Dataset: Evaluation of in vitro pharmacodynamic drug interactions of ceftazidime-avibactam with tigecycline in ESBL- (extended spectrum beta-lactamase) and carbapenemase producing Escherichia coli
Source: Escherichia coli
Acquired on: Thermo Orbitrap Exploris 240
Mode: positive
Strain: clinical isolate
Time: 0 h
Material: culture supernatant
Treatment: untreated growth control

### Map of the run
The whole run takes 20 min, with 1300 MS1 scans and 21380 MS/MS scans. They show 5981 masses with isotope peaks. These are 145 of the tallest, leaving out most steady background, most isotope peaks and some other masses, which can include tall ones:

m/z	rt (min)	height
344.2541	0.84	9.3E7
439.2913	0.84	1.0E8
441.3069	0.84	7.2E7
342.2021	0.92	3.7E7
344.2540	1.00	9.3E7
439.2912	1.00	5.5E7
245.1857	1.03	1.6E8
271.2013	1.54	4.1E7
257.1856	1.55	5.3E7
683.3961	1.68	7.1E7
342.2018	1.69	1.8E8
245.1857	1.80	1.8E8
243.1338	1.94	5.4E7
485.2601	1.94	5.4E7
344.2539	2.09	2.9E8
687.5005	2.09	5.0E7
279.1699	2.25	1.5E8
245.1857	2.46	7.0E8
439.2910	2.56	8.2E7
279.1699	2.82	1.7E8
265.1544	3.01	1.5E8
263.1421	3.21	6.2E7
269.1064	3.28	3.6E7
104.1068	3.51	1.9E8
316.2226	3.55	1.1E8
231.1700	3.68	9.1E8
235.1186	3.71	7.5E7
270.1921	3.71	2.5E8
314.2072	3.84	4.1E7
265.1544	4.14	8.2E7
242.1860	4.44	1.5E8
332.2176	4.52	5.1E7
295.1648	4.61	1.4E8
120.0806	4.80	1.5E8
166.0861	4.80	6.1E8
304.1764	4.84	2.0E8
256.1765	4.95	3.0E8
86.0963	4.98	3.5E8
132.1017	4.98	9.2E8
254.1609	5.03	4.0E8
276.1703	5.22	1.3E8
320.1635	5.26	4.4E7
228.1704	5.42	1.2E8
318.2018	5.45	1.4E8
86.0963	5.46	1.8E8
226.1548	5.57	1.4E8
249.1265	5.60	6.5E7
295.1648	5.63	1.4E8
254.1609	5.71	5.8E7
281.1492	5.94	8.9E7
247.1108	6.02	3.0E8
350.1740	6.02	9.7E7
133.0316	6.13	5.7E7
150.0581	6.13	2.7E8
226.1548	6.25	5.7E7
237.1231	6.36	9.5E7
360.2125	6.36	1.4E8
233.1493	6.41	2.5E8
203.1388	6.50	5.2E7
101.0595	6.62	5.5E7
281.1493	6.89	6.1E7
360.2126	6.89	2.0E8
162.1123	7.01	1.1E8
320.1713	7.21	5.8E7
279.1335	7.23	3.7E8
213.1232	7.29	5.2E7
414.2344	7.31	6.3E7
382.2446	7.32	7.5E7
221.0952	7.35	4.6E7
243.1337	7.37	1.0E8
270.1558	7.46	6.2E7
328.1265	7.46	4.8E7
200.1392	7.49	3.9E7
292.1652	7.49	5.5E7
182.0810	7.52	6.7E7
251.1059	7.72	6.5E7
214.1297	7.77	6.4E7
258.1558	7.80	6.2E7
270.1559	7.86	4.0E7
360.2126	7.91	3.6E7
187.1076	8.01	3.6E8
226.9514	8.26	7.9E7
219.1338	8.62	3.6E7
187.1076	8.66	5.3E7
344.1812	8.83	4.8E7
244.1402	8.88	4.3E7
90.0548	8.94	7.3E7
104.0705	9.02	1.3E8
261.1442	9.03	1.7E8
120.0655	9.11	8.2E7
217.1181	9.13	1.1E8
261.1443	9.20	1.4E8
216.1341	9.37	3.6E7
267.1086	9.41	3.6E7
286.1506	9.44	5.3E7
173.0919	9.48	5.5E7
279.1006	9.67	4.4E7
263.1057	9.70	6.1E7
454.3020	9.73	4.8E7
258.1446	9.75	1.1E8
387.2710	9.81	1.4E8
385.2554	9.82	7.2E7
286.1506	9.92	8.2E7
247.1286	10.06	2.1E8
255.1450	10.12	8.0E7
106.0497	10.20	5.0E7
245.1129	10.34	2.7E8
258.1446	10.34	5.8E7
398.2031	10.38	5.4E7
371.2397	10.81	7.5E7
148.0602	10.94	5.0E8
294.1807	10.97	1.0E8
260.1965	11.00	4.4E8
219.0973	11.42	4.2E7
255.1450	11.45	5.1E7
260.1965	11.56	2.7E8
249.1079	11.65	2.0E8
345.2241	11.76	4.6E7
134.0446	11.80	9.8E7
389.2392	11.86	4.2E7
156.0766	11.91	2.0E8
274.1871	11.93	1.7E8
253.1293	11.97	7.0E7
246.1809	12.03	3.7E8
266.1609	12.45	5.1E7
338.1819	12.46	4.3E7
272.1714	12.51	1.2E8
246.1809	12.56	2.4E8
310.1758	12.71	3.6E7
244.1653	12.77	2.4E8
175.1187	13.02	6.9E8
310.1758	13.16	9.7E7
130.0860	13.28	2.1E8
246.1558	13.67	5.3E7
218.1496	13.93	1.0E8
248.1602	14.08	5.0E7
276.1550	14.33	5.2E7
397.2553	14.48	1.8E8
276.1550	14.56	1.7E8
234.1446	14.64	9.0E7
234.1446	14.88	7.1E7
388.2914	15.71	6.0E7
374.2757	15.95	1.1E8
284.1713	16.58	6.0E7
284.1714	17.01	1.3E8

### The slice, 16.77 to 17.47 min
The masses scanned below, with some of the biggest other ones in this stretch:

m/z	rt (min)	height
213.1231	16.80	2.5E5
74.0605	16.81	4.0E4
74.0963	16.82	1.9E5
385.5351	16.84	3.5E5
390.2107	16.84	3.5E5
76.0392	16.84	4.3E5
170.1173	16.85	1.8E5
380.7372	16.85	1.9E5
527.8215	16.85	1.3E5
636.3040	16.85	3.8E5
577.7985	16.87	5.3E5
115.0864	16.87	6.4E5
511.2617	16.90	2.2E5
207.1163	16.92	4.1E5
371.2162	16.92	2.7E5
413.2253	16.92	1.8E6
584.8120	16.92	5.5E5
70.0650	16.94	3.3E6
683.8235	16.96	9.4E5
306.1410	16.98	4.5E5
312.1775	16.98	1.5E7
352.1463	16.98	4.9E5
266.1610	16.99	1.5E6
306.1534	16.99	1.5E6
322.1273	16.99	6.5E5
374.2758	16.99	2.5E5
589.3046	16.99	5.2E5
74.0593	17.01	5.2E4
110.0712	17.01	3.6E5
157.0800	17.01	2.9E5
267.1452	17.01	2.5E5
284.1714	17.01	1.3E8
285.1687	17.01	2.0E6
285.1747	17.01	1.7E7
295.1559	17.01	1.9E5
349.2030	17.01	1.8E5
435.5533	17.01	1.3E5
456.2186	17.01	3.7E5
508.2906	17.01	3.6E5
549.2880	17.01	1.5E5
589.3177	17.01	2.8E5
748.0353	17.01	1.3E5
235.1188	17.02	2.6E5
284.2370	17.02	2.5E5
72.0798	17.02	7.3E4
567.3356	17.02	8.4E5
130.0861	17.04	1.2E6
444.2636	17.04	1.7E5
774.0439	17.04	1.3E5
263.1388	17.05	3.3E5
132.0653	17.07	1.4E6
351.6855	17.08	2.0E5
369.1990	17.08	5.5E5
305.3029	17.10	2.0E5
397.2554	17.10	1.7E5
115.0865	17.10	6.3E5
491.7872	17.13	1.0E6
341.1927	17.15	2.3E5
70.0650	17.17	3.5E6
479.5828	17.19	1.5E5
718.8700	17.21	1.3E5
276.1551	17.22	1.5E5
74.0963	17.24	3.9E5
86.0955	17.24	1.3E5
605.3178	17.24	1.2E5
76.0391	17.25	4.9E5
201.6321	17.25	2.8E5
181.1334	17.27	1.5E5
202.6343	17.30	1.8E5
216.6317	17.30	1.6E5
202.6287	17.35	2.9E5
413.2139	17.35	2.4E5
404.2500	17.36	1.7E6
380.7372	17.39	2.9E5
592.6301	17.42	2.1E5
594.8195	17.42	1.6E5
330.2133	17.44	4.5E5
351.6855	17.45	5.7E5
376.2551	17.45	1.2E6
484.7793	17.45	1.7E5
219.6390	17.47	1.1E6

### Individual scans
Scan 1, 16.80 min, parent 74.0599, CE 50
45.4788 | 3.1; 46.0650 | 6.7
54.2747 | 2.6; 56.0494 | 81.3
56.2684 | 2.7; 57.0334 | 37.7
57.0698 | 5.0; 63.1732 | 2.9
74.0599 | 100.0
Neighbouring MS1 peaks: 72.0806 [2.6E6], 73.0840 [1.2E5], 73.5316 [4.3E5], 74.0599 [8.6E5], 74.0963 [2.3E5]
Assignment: Ion C3H8NO+, likely [M+H]+ of C3H7NO; structure open. Estimated probability 0.89.
Peaks: m/z 46.0650 C2H8N+ (CO lost); m/z 56.0494 C3H6N+ (H2O lost); m/z 57.0334 C3H5O+ (NH3 lost); m/z 74.0599 C3H8NO+ precursor
Chance of each structure for C3H7NO [M+H]+: 0.39 Aminoacetone, CC(=O)CN; 0.09 Propanamide, CCC(N)=O; 0.03 2-aminoprop-2-en-1-ol, C=C(N)CO; 0.49 something else

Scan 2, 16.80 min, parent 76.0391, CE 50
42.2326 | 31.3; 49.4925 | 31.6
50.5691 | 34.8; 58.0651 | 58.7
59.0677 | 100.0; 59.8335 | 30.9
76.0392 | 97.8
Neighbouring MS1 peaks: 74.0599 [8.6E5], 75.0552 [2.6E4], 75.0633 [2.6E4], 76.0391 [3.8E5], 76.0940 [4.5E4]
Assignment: Tentative composition C2H6NO2+. Some main peaks are unassigned, so the spectrum may be mixed.

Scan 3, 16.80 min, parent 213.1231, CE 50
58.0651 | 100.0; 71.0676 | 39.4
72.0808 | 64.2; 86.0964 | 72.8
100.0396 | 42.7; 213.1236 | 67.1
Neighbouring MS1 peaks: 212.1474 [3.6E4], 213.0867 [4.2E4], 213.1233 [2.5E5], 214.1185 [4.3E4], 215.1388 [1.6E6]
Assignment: The ion is C10H17N2O3+. A better scan would help confirm this. Estimated probability 0.97.
Peaks: m/z 58.0651 C3H8N+ (C7H9NO3 lost); m/z 72.0808 C4H10N+ (C6H7NO3 lost); m/z 86.0964 C5H12N+ (C5H5NO3 lost); m/z 100.0396 C4H6NO2+ (C6H11NO lost); m/z 213.1236 C10H17N2O3+ precursor

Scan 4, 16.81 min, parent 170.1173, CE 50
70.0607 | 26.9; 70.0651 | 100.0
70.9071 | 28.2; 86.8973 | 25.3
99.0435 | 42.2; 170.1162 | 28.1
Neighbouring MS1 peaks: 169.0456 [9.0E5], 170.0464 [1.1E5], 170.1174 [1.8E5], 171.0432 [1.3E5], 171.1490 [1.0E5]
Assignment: Ion C9H16NO2+, likely [M+H]+ of C9H15NO2; structure open. Estimated probability 0.78. The spectrum may be mixed.
Peaks: m/z 70.0651 C4H8N+ (C5H8O2 lost); m/z 99.0435 C5H7O2+ (C4H9N lost); m/z 170.1162 C9H16NO2+ precursor

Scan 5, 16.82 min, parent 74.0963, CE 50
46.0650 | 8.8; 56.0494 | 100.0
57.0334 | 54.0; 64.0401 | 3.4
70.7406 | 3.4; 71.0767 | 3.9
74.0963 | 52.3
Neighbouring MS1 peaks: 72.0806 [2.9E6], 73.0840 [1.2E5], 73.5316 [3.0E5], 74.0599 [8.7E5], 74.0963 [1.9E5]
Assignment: Tentative composition C4H12N+. The spectrum may be mixed.

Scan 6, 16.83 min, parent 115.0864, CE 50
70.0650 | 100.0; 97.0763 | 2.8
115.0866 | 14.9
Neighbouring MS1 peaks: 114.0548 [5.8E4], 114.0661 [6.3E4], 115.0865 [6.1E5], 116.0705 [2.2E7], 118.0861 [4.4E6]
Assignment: The ion is C5H11N2O+. Estimated probability 1.00. Likely class: Carboxylic acids and derivatives.
Peaks: m/z 70.0650 C4H8N+ (CH3NO lost); m/z 115.0866 C5H11N2O+ precursor

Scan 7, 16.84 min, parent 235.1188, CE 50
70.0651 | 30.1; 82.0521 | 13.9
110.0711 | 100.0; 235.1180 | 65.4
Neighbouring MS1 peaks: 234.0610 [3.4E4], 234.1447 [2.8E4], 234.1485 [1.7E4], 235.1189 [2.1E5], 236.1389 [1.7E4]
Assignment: [M+H]+ of C11H14N4O2, probably Cyclo(his-pro), O=C1C(Cc2cnc[nH]2)N=C(O)C2CCCN12. Estimated probability 0.85. Likely class: Carboxylic acids and derivatives.
Peaks: m/z 70.0651 C4H8N+ pyrrolinium (proline/pyrrolidine immonium); m/z 110.0711 C5H8N3+ histidine immonium; m/z 235.1180 C11H15N4O2+ precursor
Chance of each structure for C11H14N4O2 [M+H]+: 0.85 Cyclo(his-pro), O=C1C(Cc2cnc[nH]2)N=C(O)C2CCCN12; 0.15 something else

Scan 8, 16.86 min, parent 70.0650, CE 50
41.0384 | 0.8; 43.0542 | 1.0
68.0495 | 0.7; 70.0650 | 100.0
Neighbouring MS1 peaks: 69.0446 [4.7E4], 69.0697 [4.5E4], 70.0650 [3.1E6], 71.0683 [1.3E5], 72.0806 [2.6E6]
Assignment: The ion is C4H8N+. Estimated probability 0.99.
Peaks: m/z 41.0384 C3H5+ (CH3N lost); m/z 43.0542 C3H7+ (HCN lost); m/z 70.0650 C4H8N+ precursor

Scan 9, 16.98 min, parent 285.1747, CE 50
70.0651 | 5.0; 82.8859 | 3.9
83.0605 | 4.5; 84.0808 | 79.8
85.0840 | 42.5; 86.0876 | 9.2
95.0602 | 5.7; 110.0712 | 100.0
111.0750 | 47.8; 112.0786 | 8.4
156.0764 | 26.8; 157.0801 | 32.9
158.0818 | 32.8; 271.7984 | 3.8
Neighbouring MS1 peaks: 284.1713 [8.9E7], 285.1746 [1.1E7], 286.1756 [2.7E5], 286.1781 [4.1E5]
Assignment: Ion C12H22N5O3+, likely [M+H]+ of C12H21N5O3; structure open. Estimated probability 0.93. Likely class: Carboxylic acids and derivatives. What was isolated is the M+1 isotope of that ion.

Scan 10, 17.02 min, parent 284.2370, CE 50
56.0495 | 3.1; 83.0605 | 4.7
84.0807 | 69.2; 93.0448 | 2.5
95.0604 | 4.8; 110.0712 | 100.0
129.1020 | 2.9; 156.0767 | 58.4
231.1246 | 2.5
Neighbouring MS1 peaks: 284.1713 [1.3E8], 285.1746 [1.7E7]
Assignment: Fragments with one fitting formula: 84.0807 C5H10N+. Often a marker: 84.0807 (lysine or pipecolate immonium); isomers are possible. The spectrum may be mixed.

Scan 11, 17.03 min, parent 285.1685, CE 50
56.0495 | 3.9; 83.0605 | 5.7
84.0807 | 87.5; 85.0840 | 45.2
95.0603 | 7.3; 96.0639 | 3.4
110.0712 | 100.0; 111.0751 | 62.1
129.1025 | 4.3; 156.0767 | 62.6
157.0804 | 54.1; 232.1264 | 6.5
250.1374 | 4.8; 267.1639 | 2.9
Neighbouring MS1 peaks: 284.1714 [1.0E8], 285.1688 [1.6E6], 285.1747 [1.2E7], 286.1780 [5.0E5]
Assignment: Fragments with one fitting formula: 156.0767 C6H10N3O2+, 110.0712 C5H8N3+, 95.0603 C5H7N2+, 84.0807 C5H10N+, 83.0605 C4H7N2+. Often a marker: 110.0712 (histidine immonium), 84.0807 (lysine or pipecolate immonium); isomers are possible. The spectrum may be mixed.

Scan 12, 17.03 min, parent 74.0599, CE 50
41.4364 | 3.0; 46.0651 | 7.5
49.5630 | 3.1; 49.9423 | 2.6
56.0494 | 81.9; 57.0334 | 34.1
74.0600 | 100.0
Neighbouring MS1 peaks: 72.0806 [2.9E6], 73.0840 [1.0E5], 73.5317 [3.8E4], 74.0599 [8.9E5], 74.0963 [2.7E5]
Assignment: Ion C3H8NO+, likely [M+H]+ of C3H7NO; structure open. Estimated probability 0.89.
Peaks: m/z 46.0651 C2H8N+ (CO lost); m/z 56.0494 C3H6N+ (H2O lost); m/z 57.0334 C3H5O+ (NH3 lost); m/z 74.0600 C3H8NO+ precursor
Chance of each structure for C3H7NO [M+H]+: 0.39 Aminoacetone, CC(=O)CN; 0.09 Propanamide, CCC(N)=O; 0.03 2-aminoprop-2-en-1-ol, C=C(N)CO; 0.49 something else

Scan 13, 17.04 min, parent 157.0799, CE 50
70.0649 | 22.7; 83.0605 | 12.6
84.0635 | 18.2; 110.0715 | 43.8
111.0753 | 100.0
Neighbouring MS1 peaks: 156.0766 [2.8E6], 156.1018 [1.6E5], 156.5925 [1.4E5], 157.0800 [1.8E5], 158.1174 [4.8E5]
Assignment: The ion is C6H10N3O2+. What was isolated is the M+1 isotope of that ion. The spectrum may be mixed.

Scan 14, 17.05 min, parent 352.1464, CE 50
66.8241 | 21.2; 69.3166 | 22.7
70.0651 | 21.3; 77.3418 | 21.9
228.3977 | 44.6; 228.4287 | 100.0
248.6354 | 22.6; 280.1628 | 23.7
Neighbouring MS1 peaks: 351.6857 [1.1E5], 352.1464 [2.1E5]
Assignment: Tentative composition C17H20F2N3O3+. Some main peaks are unassigned, so the spectrum may be mixed.

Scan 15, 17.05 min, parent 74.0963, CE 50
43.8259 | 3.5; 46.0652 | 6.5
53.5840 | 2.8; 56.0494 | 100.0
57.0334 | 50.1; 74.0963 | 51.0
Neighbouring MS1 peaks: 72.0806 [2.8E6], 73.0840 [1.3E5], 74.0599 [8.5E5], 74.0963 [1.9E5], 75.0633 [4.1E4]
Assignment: Tentative composition C4H12N+. The spectrum may be mixed.

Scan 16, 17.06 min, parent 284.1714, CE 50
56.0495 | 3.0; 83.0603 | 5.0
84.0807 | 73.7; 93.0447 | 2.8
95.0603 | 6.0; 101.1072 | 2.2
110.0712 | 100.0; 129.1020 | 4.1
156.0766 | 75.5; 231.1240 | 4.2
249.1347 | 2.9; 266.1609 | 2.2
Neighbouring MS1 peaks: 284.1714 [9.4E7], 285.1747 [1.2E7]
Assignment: Likely lysylhistidine, NCCCCC(N)C(=O)NC(Cc1cnc[nH]1)C(=O)O or a close isomer (C12H21N5O3, [M+H]+). Estimated probability 0.72. Likely class: Carboxylic acids and derivatives.
Peaks: m/z 83.0603 C4H7N2+; m/z 84.0807 C5H10N+; m/z 95.0603 C5H7N2+ (C7H15N3O3 lost); m/z 110.0712 C5H8N3+ (C7H14N2O3 lost); m/z 129.1020 C6H13N2O+ (C6H9N3O2 lost); m/z 156.0766 C6H10N3O2+ (C6H12N2O lost); m/z 231.1240 C12H15N4O+ (2 H2O + NH3 lost)

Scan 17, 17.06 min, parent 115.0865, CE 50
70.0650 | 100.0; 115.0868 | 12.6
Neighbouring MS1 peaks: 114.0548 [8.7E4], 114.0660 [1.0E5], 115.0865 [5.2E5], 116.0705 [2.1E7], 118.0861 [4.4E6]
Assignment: The ion is C5H11N2O+. Estimated probability 1.00. Likely class: Carboxylic acids and derivatives.
Peaks: m/z 70.0650 C4H8N+ (CH3NO lost); m/z 115.0868 C5H11N2O+ precursor
Chance of each structure: 0.27 3-aminopiperidin-2-one, NC1CCCNC1=O as [M+H]+; 0.27 Ornithine, NCCCC(N)C(=O)O as [M+H-H2O]+; 0.07 prolinamide, NC(=O)C1CCCN1 as [M+H]+; 0.39 something else

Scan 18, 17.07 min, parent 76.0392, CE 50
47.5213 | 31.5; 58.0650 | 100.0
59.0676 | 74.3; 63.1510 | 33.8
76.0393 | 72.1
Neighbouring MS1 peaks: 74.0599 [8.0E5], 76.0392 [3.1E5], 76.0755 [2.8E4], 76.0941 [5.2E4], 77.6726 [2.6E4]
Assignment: Tentative composition C2H6NO2+. Some main peaks are unassigned, so the spectrum may be mixed.

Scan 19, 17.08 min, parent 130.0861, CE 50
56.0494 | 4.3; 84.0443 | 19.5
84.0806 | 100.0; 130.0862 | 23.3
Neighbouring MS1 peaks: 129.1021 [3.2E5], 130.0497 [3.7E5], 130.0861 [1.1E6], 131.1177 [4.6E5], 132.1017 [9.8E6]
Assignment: [M+H]+ of C6H11NO2; best candidate, uncertain: Pipecolic acid, O=C(O)C1CCCCN1. Estimated probability 0.70. Likely class: Carboxylic acids and derivatives.
Peaks: m/z 56.0494 C3H6N+ (C3H6O2 lost); m/z 84.0443 C4H6NO+ (C2H6O lost); m/z 84.0806 C5H10N+ (CH2O2 lost); m/z 130.0862 C6H12NO2+ precursor
Chance of each structure for C6H11NO2 [M+H]+: 0.70 Pipecolic acid, O=C(O)C1CCCCN1; 0.30 something else

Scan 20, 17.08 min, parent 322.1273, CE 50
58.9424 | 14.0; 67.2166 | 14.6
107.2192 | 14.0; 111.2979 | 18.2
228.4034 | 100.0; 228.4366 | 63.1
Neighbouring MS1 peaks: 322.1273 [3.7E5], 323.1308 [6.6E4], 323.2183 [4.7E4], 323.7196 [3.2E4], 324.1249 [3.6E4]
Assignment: Appears at about the same time as scan 16, and the two masses fit one molecule, C12H21N5O3, as [M+H]+ there and [M+K]+ here. The ion is then C12H21KN5O3+.

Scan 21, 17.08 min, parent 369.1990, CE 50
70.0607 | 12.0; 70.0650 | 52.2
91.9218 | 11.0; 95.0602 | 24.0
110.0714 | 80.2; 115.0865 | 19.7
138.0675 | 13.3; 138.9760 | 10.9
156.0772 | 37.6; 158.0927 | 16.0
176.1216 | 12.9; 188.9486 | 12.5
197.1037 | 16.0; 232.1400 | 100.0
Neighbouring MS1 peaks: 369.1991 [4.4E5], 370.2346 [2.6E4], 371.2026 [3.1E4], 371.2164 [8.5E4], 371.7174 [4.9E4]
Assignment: Ion C14H25N8O4+, likely [M+H]+ of C14H24N8O4; structure open. Estimated probability 0.95. Likely class: Polypeptides.
Peaks: m/z 70.0650 C4H8N+; m/z 95.0602 C5H7N2+; m/z 110.0714 C5H8N3+; m/z 115.0865 C5H11N2O+; m/z 138.0675 C8H10O2+•; m/z 156.0772 C6H10N3O2+; m/z 158.0927 C6H12N3O2+; m/z 197.1037 C8H13N4O2+ (C6H12N4O2 lost); m/z 232.1400 C8H18N5O3+ (C6H7N3O lost)
Chance of each structure for C14H24N8O4 [M+H]+: 0.14 NCC(=O)NC(CCCN=C(N)N)C(=O)NC(Cc1cnc[nH]1)C(=O)O; 0.09 NC(N)=NCCCC(N)C(=O)NCC(=O)NC(Cc1cnc[nH]1)C(=O)O; 0.77 something else

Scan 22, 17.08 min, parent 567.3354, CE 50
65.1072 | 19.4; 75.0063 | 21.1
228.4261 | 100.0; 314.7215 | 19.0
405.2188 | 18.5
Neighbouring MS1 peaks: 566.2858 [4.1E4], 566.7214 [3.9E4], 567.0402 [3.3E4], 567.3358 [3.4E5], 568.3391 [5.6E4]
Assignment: The ion is C24H43N10O6+. Another ion of the same compound would help confirm this. Some main peaks are unassigned, so the spectrum may be mixed.

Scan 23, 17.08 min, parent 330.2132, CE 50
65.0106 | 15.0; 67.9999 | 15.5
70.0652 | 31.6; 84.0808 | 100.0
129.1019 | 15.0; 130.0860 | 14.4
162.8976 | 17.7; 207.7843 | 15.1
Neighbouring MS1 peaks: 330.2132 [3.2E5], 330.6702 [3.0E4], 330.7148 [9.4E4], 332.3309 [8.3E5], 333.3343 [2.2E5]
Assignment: Ion C14H28N5O4+, likely [M+H]+ of C14H27N5O4; structure open. A better scan would help confirm this. Estimated probability 0.72.
Peaks: m/z 67.9999 C2N2O+•; m/z 70.0652 C4H8N+; m/z 84.0808 C5H10N+; m/z 129.1019 C6H13N2O+; m/z 130.0860 C6H12NO2+

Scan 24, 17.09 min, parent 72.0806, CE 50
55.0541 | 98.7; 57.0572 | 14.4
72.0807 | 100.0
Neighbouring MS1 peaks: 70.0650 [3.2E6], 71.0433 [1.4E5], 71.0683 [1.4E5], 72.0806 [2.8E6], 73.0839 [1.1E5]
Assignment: The ion is C4H10N+. Possibly formed in the source. Estimated probability 1.00.
Peaks: m/z 55.0541 C4H7+ (NH3 lost); m/z 72.0807 C4H10N+ precursor

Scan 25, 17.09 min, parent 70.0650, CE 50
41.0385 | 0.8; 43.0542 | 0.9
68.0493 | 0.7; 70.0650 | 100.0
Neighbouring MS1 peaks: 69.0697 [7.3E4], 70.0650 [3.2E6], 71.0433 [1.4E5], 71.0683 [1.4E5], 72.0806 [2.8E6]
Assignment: The ion is C4H8N+. Estimated probability 0.99.
Peaks: m/z 41.0385 C3H5+ (CH3N lost); m/z 43.0542 C3H7+ (HCN lost); m/z 70.0650 C4H8N+ precursor

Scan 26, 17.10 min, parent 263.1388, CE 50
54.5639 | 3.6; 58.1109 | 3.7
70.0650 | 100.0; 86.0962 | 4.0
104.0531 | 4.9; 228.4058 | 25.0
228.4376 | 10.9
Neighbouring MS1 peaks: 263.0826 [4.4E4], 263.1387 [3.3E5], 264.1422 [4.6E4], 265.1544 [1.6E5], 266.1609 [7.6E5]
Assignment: Ion C14H19N2O3+, likely [M+H]+ of C14H18N2O3; structure open. A better scan would help confirm this. Estimated probability 0.83.
Peaks: m/z 70.0650 C4H8N+ (C10H11NO3 lost); m/z 86.0962 C5H12N+ (C9H7NO3 lost)
Chance of each structure for C14H18N2O3 [M+H]+: 0.24 Prolylyphenylalanine, O=C(O)C(Cc1ccccc1)NC(=O)C1CCCN1; 0.76 something else

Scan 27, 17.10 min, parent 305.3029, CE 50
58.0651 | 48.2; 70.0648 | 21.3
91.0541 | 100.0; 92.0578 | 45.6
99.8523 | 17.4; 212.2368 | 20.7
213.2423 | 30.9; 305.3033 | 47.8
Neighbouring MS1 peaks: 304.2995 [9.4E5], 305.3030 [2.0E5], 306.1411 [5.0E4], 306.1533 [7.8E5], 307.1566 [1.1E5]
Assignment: The ion is C21H38N+. Estimated probability 0.93. Likely class: Benzene and substituted derivatives. What was isolated is the M+1 isotope of that ion.

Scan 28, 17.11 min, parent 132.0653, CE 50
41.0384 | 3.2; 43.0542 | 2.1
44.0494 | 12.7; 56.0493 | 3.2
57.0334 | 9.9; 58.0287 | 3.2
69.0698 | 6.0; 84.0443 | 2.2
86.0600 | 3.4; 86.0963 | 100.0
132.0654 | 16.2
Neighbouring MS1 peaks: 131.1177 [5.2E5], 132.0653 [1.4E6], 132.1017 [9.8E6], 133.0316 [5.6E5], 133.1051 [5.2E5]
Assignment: The ion is C5H10NO3+. Some main peaks are unassigned, so the spectrum may be mixed. The spectrum may be mixed.

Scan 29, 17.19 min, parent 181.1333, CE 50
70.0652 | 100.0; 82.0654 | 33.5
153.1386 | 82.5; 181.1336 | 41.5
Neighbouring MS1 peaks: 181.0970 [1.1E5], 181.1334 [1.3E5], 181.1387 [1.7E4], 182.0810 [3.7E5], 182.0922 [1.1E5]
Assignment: Ion C10H17N2O+, likely [M+H]+ of C10H16N2O; structure open. Estimated probability 0.81.
Peaks: m/z 70.0652 C4H8N+ (C6H9NO lost); m/z 82.0654 C5H8N+ (C5H9NO lost); m/z 153.1386 C9H17N2+ (CO lost); m/z 181.1336 C10H17N2O+ precursor
Chance of each structure for C10H16N2O [M+H]+: 0.15 Smipine, O=CN1CCCCC1C1=NCCC1; 0.05 2-(3,4-dihydro-2H-pyrrol-4-yl)piperidine-1-carbaldehyde, O=CN1CCCCC1C1C=NCC1; 0.04 CCC1=CNC(=O)C2CCCN2C1; 0.76 something else

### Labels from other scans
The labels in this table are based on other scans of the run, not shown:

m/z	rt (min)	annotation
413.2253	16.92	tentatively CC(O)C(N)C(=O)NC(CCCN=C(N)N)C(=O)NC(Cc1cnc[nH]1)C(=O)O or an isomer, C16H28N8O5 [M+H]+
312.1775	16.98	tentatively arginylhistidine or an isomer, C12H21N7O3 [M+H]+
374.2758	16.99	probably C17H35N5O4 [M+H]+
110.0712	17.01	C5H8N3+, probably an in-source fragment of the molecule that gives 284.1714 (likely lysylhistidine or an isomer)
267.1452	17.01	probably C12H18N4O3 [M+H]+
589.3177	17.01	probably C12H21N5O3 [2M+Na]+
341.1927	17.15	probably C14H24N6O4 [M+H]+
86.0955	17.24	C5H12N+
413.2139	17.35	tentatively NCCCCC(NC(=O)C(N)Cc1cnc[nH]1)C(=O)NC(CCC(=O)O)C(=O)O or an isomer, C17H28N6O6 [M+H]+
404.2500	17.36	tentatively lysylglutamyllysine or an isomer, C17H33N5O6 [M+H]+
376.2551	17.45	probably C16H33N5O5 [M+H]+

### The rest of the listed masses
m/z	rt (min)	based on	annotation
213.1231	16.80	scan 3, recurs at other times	probably C10H17N2O3+ (perhaps background, or a peak's tail)
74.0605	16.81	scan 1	probably C3H7NO [M+H]+
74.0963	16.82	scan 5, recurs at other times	tentatively C4H12N+ (the spectrum may be mixed) (perhaps background, or a peak's tail)
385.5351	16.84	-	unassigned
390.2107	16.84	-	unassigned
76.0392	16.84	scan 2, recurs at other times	tentatively C2H6NO2+ (the spectrum may be mixed) (perhaps background, or a peak's tail)
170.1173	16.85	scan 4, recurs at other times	probably C9H15NO2 [M+H]+ (the spectrum may be mixed) (perhaps background, or a peak's tail)
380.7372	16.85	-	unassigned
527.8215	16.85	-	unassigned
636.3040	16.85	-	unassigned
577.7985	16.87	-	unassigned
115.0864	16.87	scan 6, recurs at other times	C5H11N2O+ (perhaps background, or a peak's tail)
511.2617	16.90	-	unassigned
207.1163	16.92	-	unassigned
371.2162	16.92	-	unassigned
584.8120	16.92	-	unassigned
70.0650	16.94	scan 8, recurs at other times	C4H8N+ (perhaps background, or a peak's tail)
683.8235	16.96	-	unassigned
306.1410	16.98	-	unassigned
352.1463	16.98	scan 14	tentatively C17H20F2N3O3+ (the spectrum may be mixed)
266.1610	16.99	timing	probably [M+H-H2O]+ of the molecule that gives 284.1714 (likely lysylhistidine or an isomer)
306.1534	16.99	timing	probably [M+Na]+ of the molecule that gives 284.1714 (likely lysylhistidine or an isomer)
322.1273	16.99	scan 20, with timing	probably [M+K]+ of the molecule that gives 284.1714 (likely lysylhistidine or an isomer)
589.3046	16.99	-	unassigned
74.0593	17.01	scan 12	probably C3H7NO [M+H]+
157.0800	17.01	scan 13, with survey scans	probably an isotope peak of 156.0766
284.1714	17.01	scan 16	likely lysylhistidine or an isomer, C12H21N5O3 [M+H]+
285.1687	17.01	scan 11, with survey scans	probably an isotope peak of 284.1714
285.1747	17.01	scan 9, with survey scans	probably an isotope peak of 284.1714
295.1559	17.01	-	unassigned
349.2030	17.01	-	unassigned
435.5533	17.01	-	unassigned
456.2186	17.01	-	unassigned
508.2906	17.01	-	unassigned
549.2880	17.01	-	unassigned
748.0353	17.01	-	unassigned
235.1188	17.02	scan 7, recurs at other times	likely Cyclo(his-pro), C11H14N4O2 [M+H]+ (perhaps background, or a peak's tail)
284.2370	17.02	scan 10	unassigned
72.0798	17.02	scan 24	C4H10N+
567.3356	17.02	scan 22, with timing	probably [2M+H]+ of the molecule that gives 589.3177 (C12H21N5O3)
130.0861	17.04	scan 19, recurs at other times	tentatively Pipecolic acid, C6H11NO2 [M+H]+ (perhaps background, or a peak's tail)
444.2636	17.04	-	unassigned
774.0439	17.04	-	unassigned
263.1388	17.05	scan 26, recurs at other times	probably C14H18N2O3 [M+H]+ (perhaps background, or a peak's tail)
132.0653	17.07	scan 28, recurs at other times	probably C5H10NO3+ (the spectrum may be mixed) (perhaps background, or a peak's tail)
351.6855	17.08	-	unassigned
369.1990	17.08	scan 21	probably C14H24N8O4 [M+H]+
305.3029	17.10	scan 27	perhaps an isotope peak of C21H38N+
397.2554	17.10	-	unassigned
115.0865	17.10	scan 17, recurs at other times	C5H11N2O+ (perhaps background, or a peak's tail)
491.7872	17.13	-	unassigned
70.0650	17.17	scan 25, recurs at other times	C4H8N+ (perhaps background, or a peak's tail)
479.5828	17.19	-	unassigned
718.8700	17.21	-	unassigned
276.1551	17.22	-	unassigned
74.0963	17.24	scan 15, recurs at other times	tentatively C4H12N+ (the spectrum may be mixed) (perhaps background, or a peak's tail)
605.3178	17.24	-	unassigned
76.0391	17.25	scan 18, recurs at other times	tentatively C2H6NO2+ (the spectrum may be mixed) (perhaps background, or a peak's tail)
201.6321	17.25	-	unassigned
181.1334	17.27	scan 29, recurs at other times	probably C10H16N2O [M+H]+ (perhaps background, or a peak's tail)
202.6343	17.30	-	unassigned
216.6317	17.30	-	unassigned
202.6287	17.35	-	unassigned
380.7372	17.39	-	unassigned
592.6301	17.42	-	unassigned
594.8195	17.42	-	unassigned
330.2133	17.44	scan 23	probably C14H27N5O4 [M+H]+
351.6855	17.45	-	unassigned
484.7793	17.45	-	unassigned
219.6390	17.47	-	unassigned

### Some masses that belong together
- At 17.01 min, 5 masses probably come from one molecule, likely lysylhistidine or an isomer (C12H21N5O3): 284.1714 [M+H]+, 306.1534 [M+Na]+, 322.1273 [M+K]+, 266.1610 [M+H-H2O]+ and 110.0712 fragment.
- At 17.01 min, 2 masses probably come from one molecule, C12H21N5O3: 589.3177 [2M+Na]+ and 567.3356 [2M+H]+.